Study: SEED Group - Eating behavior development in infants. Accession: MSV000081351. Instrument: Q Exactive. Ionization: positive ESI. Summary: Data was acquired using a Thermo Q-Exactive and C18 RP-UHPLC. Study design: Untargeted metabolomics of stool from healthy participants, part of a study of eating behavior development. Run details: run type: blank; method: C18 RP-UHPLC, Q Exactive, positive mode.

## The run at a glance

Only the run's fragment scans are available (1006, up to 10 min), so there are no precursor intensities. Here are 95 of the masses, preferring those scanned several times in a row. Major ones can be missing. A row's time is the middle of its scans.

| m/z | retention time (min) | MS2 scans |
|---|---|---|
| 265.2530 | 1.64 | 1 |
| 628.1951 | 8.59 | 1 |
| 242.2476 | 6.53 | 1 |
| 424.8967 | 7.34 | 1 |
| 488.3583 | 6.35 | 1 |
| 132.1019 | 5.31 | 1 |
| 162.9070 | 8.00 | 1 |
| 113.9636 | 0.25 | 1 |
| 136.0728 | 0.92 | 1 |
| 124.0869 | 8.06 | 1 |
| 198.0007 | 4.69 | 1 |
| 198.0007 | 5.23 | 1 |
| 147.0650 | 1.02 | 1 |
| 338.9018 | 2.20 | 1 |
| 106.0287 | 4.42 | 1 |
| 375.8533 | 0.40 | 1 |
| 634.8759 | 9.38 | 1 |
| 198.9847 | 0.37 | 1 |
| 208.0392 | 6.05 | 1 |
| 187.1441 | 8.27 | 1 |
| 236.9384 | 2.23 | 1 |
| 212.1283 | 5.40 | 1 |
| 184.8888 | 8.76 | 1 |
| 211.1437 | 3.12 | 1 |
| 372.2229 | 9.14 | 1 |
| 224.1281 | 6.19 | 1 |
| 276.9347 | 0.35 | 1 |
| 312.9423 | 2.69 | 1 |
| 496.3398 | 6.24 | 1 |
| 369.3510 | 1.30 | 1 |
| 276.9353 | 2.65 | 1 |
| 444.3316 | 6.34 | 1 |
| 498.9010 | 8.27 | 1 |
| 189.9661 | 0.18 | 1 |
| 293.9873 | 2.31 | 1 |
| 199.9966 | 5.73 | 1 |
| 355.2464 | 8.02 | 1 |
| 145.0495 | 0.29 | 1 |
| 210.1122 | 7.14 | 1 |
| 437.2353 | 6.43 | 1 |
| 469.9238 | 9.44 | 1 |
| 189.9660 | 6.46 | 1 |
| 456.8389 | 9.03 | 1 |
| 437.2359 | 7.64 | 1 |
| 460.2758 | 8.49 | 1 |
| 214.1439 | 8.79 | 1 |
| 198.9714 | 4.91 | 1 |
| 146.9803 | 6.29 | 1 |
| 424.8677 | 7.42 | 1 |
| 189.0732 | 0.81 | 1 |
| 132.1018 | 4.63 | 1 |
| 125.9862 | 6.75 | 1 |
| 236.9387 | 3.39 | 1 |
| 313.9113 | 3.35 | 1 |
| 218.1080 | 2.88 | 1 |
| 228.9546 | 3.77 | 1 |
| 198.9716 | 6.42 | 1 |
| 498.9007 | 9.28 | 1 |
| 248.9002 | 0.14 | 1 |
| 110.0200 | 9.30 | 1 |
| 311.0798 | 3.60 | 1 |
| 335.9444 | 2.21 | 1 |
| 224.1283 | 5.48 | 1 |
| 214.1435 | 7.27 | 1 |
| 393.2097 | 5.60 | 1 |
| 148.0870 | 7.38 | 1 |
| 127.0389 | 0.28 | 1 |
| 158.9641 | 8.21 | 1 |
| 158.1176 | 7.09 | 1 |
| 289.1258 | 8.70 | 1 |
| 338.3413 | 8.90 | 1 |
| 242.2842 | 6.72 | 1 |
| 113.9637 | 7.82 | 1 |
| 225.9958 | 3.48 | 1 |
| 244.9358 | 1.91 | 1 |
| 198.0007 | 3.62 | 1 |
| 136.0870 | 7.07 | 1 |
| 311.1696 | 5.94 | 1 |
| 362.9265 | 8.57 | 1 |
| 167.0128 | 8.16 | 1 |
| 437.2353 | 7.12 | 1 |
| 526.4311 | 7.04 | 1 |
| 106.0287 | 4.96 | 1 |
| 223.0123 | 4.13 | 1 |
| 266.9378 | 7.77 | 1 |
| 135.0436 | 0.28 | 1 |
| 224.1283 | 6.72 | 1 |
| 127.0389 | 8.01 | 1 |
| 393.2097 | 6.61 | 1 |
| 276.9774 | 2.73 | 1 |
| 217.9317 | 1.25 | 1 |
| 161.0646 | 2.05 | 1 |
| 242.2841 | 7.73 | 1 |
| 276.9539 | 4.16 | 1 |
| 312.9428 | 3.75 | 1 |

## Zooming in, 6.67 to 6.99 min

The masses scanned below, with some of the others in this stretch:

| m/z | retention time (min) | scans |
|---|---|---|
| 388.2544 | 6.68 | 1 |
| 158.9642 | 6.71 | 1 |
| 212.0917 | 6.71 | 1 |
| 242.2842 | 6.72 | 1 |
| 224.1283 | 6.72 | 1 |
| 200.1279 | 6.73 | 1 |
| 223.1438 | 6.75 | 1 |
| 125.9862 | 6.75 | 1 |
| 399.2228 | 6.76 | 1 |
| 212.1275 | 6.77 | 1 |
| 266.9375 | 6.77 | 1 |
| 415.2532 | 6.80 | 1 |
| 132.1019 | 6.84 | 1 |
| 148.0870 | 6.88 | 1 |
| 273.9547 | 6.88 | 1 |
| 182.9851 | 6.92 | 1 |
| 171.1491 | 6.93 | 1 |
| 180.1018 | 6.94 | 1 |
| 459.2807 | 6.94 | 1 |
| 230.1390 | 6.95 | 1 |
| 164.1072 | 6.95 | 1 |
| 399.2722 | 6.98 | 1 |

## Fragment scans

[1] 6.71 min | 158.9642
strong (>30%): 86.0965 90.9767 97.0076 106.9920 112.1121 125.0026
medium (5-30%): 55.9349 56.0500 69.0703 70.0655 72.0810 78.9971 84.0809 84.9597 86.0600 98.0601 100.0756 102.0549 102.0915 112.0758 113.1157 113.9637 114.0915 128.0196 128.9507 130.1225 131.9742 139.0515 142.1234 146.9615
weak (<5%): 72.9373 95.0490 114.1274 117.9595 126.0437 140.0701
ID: Unassigned.

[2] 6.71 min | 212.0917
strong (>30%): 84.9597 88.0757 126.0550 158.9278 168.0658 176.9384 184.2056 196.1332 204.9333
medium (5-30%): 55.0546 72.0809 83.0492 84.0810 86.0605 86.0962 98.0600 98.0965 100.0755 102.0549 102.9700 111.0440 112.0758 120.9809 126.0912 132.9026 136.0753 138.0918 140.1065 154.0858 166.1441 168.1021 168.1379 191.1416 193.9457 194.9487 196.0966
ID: Best ion formula, uncertain: C10H14NO4+. The call may need more than this one scan. Some main peaks are unassigned, so the spectrum may be mixed.

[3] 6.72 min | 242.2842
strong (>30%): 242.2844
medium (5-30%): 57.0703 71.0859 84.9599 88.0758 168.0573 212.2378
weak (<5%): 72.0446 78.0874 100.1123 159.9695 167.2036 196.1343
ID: The ion is C16H36N+.

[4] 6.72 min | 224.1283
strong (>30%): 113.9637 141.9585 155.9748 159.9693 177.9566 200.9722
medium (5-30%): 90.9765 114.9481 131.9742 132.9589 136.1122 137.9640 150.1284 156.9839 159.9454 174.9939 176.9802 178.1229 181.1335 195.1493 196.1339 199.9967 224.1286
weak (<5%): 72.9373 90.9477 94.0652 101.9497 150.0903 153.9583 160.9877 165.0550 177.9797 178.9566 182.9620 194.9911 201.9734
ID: Best ion formula, uncertain: C12H18NO3+. The call may need more than this one scan. Some main peaks are unassigned, so the spectrum may be mixed.

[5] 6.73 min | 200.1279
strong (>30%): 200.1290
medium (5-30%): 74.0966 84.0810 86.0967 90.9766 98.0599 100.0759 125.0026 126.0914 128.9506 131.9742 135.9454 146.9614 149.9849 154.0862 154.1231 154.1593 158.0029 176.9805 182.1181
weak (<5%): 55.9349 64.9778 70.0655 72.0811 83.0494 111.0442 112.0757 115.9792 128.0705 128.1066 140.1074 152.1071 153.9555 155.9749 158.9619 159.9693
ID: The ion is C10H18NO3+.

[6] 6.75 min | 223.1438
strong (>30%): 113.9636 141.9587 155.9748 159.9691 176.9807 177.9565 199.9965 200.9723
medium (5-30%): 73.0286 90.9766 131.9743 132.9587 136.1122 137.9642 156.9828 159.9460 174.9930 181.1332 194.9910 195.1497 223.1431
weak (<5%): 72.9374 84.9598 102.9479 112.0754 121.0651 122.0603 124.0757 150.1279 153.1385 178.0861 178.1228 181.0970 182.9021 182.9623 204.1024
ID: Best ion formula, uncertain: C12H19N2O2+. The call may need more than this one scan. Some main peaks are unassigned, so the spectrum may be mixed.

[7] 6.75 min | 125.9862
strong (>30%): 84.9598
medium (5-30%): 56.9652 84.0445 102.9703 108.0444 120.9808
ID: Likely calcium adduct ion: CaC3H4NO2+.

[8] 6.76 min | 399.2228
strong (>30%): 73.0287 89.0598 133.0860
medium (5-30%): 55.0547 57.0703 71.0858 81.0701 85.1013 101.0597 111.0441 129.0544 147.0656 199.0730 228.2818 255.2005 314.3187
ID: Best ion formula, uncertain: C17H35O10+.
Structure candidates for C17H34O10 [M+H]+, most likely first:
O=C(O)CCOCCOCCOCCOCCOCCOCCOCCO 0.36
none of these 0.64
Peak formulas, by exact mass:
m/z 55.0547 C4H7+
m/z 57.0703 C4H9+
m/z 71.0858 C5H11+
m/z 73.0287 C3H5O2+
m/z 81.0701 C6H9+
m/z 85.1013 C6H13+
m/z 89.0598 C4H9O2+
m/z 101.0597 C5H9O2+
m/z 111.0441 C6H7O2+
m/z 129.0544 C6H9O3+
m/z 133.0860 C6H13O3+
m/z 147.0656 C6H11O4+

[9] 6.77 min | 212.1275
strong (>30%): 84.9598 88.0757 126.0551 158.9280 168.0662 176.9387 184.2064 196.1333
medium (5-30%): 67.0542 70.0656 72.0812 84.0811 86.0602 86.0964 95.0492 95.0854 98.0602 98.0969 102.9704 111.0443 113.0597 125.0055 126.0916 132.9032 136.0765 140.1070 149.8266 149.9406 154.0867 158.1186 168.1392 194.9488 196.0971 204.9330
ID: Best ion formula, uncertain: C11H18NO3+.

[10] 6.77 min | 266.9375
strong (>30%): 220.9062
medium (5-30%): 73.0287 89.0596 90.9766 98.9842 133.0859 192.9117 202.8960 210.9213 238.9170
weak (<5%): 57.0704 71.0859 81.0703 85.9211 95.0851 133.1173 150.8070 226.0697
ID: Reads as inorganic or metal-containing ion.

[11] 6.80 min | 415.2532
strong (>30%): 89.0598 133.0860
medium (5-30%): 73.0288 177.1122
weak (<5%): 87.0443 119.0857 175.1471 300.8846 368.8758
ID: [M+H]+ of C18H38O10; best candidate, uncertain: Nonaethylene glycol, OCCOCCOCCOCCOCCOCCOCCOCCOCCO. Likely class: Organooxygen compounds.
Structure candidates for C18H38O10 [M+H]+, most likely first:
Nonaethylene glycol, OCCOCCOCCOCCOCCOCCOCCOCCOCCO 0.60
none of these 0.40
Peak formulas, by exact mass:
m/z 73.0288 C3H5O2+
m/z 89.0598 C4H9O2+
m/z 133.0860 C6H13O3+
m/z 177.1122 C8H17O4+

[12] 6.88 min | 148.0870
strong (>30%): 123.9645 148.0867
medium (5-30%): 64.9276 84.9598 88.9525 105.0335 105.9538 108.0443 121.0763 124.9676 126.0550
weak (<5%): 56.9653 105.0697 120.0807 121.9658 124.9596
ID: Best ion formula, uncertain: C8H10N3+. This scan alone may not settle the call. Some main peaks are unassigned, so the spectrum may be mixed.

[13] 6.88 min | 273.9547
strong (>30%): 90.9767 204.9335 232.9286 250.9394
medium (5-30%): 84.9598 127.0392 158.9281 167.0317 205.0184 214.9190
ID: Reads as inorganic or metal-containing ion.

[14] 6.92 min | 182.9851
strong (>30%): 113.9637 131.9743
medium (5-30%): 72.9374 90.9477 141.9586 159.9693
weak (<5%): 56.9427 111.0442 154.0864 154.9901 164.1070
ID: Reads as inorganic or metal-containing ion.

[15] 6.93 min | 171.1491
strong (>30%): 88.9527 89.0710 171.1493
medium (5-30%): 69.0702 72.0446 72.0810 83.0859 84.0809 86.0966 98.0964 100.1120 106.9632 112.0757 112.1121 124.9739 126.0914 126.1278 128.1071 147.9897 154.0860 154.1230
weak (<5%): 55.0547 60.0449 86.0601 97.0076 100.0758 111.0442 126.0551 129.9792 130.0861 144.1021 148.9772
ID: Ion C9H19N2O+, likely [M+H]+ of C9H18N2O; structure open.
Peak formulas, by exact mass:
m/z 69.0702 C5H9+
m/z 72.0446 C3H6NO+ (C6H13N lost)
m/z 72.0810 C4H10N+ (C5H9NO lost)
m/z 83.0859 C6H11+ (C3H8N2O lost)
m/z 84.0809 C5H10N+ (C4H9NO lost)
m/z 86.0966 C5H12N+ (C4H7NO lost)
m/z 89.0710 C3H9N2O+ (C6H10 lost)
m/z 98.0964 C6H12N+ (C3H7NO lost)
m/z 100.0758 C5H10NO+ (C4H9N lost)
m/z 100.1120 C6H14N+ (C3H5NO lost)
m/z 112.0757 C6H10NO+ (C3H9N lost)
m/z 112.1121 C7H14N+ (C2H5NO lost)
m/z 126.0914 C7H12NO+ (C2H7N lost)
m/z 126.1278 C8H16N+ (CH3NO lost)
m/z 128.1071 C7H14NO+ (C2H5N lost)
m/z 154.1230 C9H16NO+ (NH3 lost)
m/z 171.1493 C9H19N2O+ (precursor)

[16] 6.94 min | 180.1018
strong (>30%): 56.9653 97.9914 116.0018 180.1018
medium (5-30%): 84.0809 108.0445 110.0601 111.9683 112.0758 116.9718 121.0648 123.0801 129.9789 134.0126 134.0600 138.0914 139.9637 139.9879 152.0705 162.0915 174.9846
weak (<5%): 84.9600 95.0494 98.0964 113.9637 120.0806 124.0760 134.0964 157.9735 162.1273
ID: Ion C10H14NO2+, likely [M+H]+ of C10H13NO2; structure open. Some main peaks are unassigned, so the spectrum may be mixed.

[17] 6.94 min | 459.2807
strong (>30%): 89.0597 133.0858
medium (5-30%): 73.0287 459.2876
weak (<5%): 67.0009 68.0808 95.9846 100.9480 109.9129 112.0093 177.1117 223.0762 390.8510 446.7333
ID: Likely decaethylene glycol, OCCOCCOCCOCCOCCOCCOCCOCCOCCOCCO (C20H42O11, [M+H]+). Likely class: Organooxygen compounds.
Structure candidates for C20H42O11 [M+H]+, most likely first:
decaethylene glycol, OCCOCCOCCOCCOCCOCCOCCOCCOCCOCCO 0.89
none of these 0.11
Peak formulas, by exact mass:
m/z 73.0287 C3H5O2+
m/z 89.0597 C4H9O2+ from *CCOCCO
m/z 133.0858 C6H13O3+ from *CCOCCOCCO
m/z 177.1117 C8H17O4+ from *CCOCCOCCOCCO

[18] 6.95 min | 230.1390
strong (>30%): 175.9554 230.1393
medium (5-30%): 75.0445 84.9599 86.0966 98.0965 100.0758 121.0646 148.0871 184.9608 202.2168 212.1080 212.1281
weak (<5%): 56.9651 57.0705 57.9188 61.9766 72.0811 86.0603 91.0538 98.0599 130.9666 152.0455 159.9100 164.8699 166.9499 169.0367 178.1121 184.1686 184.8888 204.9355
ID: Best ion formula, uncertain: C11H20NO4+. This scan alone may not settle the call.

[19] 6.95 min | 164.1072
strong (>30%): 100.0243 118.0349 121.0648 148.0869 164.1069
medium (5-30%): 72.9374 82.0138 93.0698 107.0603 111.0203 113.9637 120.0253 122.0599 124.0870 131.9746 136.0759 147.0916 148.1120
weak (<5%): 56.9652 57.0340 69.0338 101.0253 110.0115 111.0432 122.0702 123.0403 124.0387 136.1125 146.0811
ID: Best ion formula, uncertain: C10H14NO+. This scan alone may not settle the call.

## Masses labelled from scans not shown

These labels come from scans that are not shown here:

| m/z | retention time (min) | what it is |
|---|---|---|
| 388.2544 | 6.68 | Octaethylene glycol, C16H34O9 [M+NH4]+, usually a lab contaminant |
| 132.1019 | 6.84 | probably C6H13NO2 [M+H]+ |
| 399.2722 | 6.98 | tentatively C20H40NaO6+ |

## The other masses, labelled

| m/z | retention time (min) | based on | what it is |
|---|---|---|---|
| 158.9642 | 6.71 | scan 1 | no label |
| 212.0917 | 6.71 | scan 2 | tentatively C10H14NO4+ (the spectrum may be mixed) |
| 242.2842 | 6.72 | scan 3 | probably C16H36N+ |
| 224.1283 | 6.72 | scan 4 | tentatively C12H18NO3+ (the spectrum may be mixed) |
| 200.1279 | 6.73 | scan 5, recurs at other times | probably C10H18NO3+ (perhaps background, or a peak's tail) |
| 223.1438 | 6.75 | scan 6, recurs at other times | tentatively C12H19N2O2+ (the spectrum may be mixed) (perhaps background, or a peak's tail) |
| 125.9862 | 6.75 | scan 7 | probably a calcium adduct ion |
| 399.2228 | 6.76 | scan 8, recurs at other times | tentatively C17H35O10+ (perhaps background, or a peak's tail) |
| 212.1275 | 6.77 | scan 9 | tentatively C11H18NO3+ |
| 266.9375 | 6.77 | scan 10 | probably an inorganic or metal-containing ion |
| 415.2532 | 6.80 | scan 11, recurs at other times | tentatively Nonaethylene glycol, C18H38O10 [M+H]+, usually a lab contaminant (perhaps background, or a peak's tail) |
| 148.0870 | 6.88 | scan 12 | tentatively C8H10N3+ (the spectrum may be mixed) |
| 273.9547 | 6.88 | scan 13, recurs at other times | probably an inorganic or metal-containing ion (perhaps background, or a peak's tail) |
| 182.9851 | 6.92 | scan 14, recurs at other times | probably an inorganic or metal-containing ion (perhaps background, or a peak's tail) |
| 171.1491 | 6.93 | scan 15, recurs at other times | probably C9H18N2O [M+H]+ (perhaps background, or a peak's tail) |
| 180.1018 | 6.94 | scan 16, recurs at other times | probably C10H13NO2 [M+H]+ (the spectrum may be mixed) (perhaps background, or a peak's tail) |
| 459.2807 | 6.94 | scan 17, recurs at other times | likely decaethylene glycol, C20H42O11 [M+H]+, usually a lab contaminant (perhaps background, or a peak's tail) |
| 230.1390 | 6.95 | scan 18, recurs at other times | tentatively C11H20NO4+ (perhaps background, or a peak's tail) |
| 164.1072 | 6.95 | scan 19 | tentatively C10H14NO+ |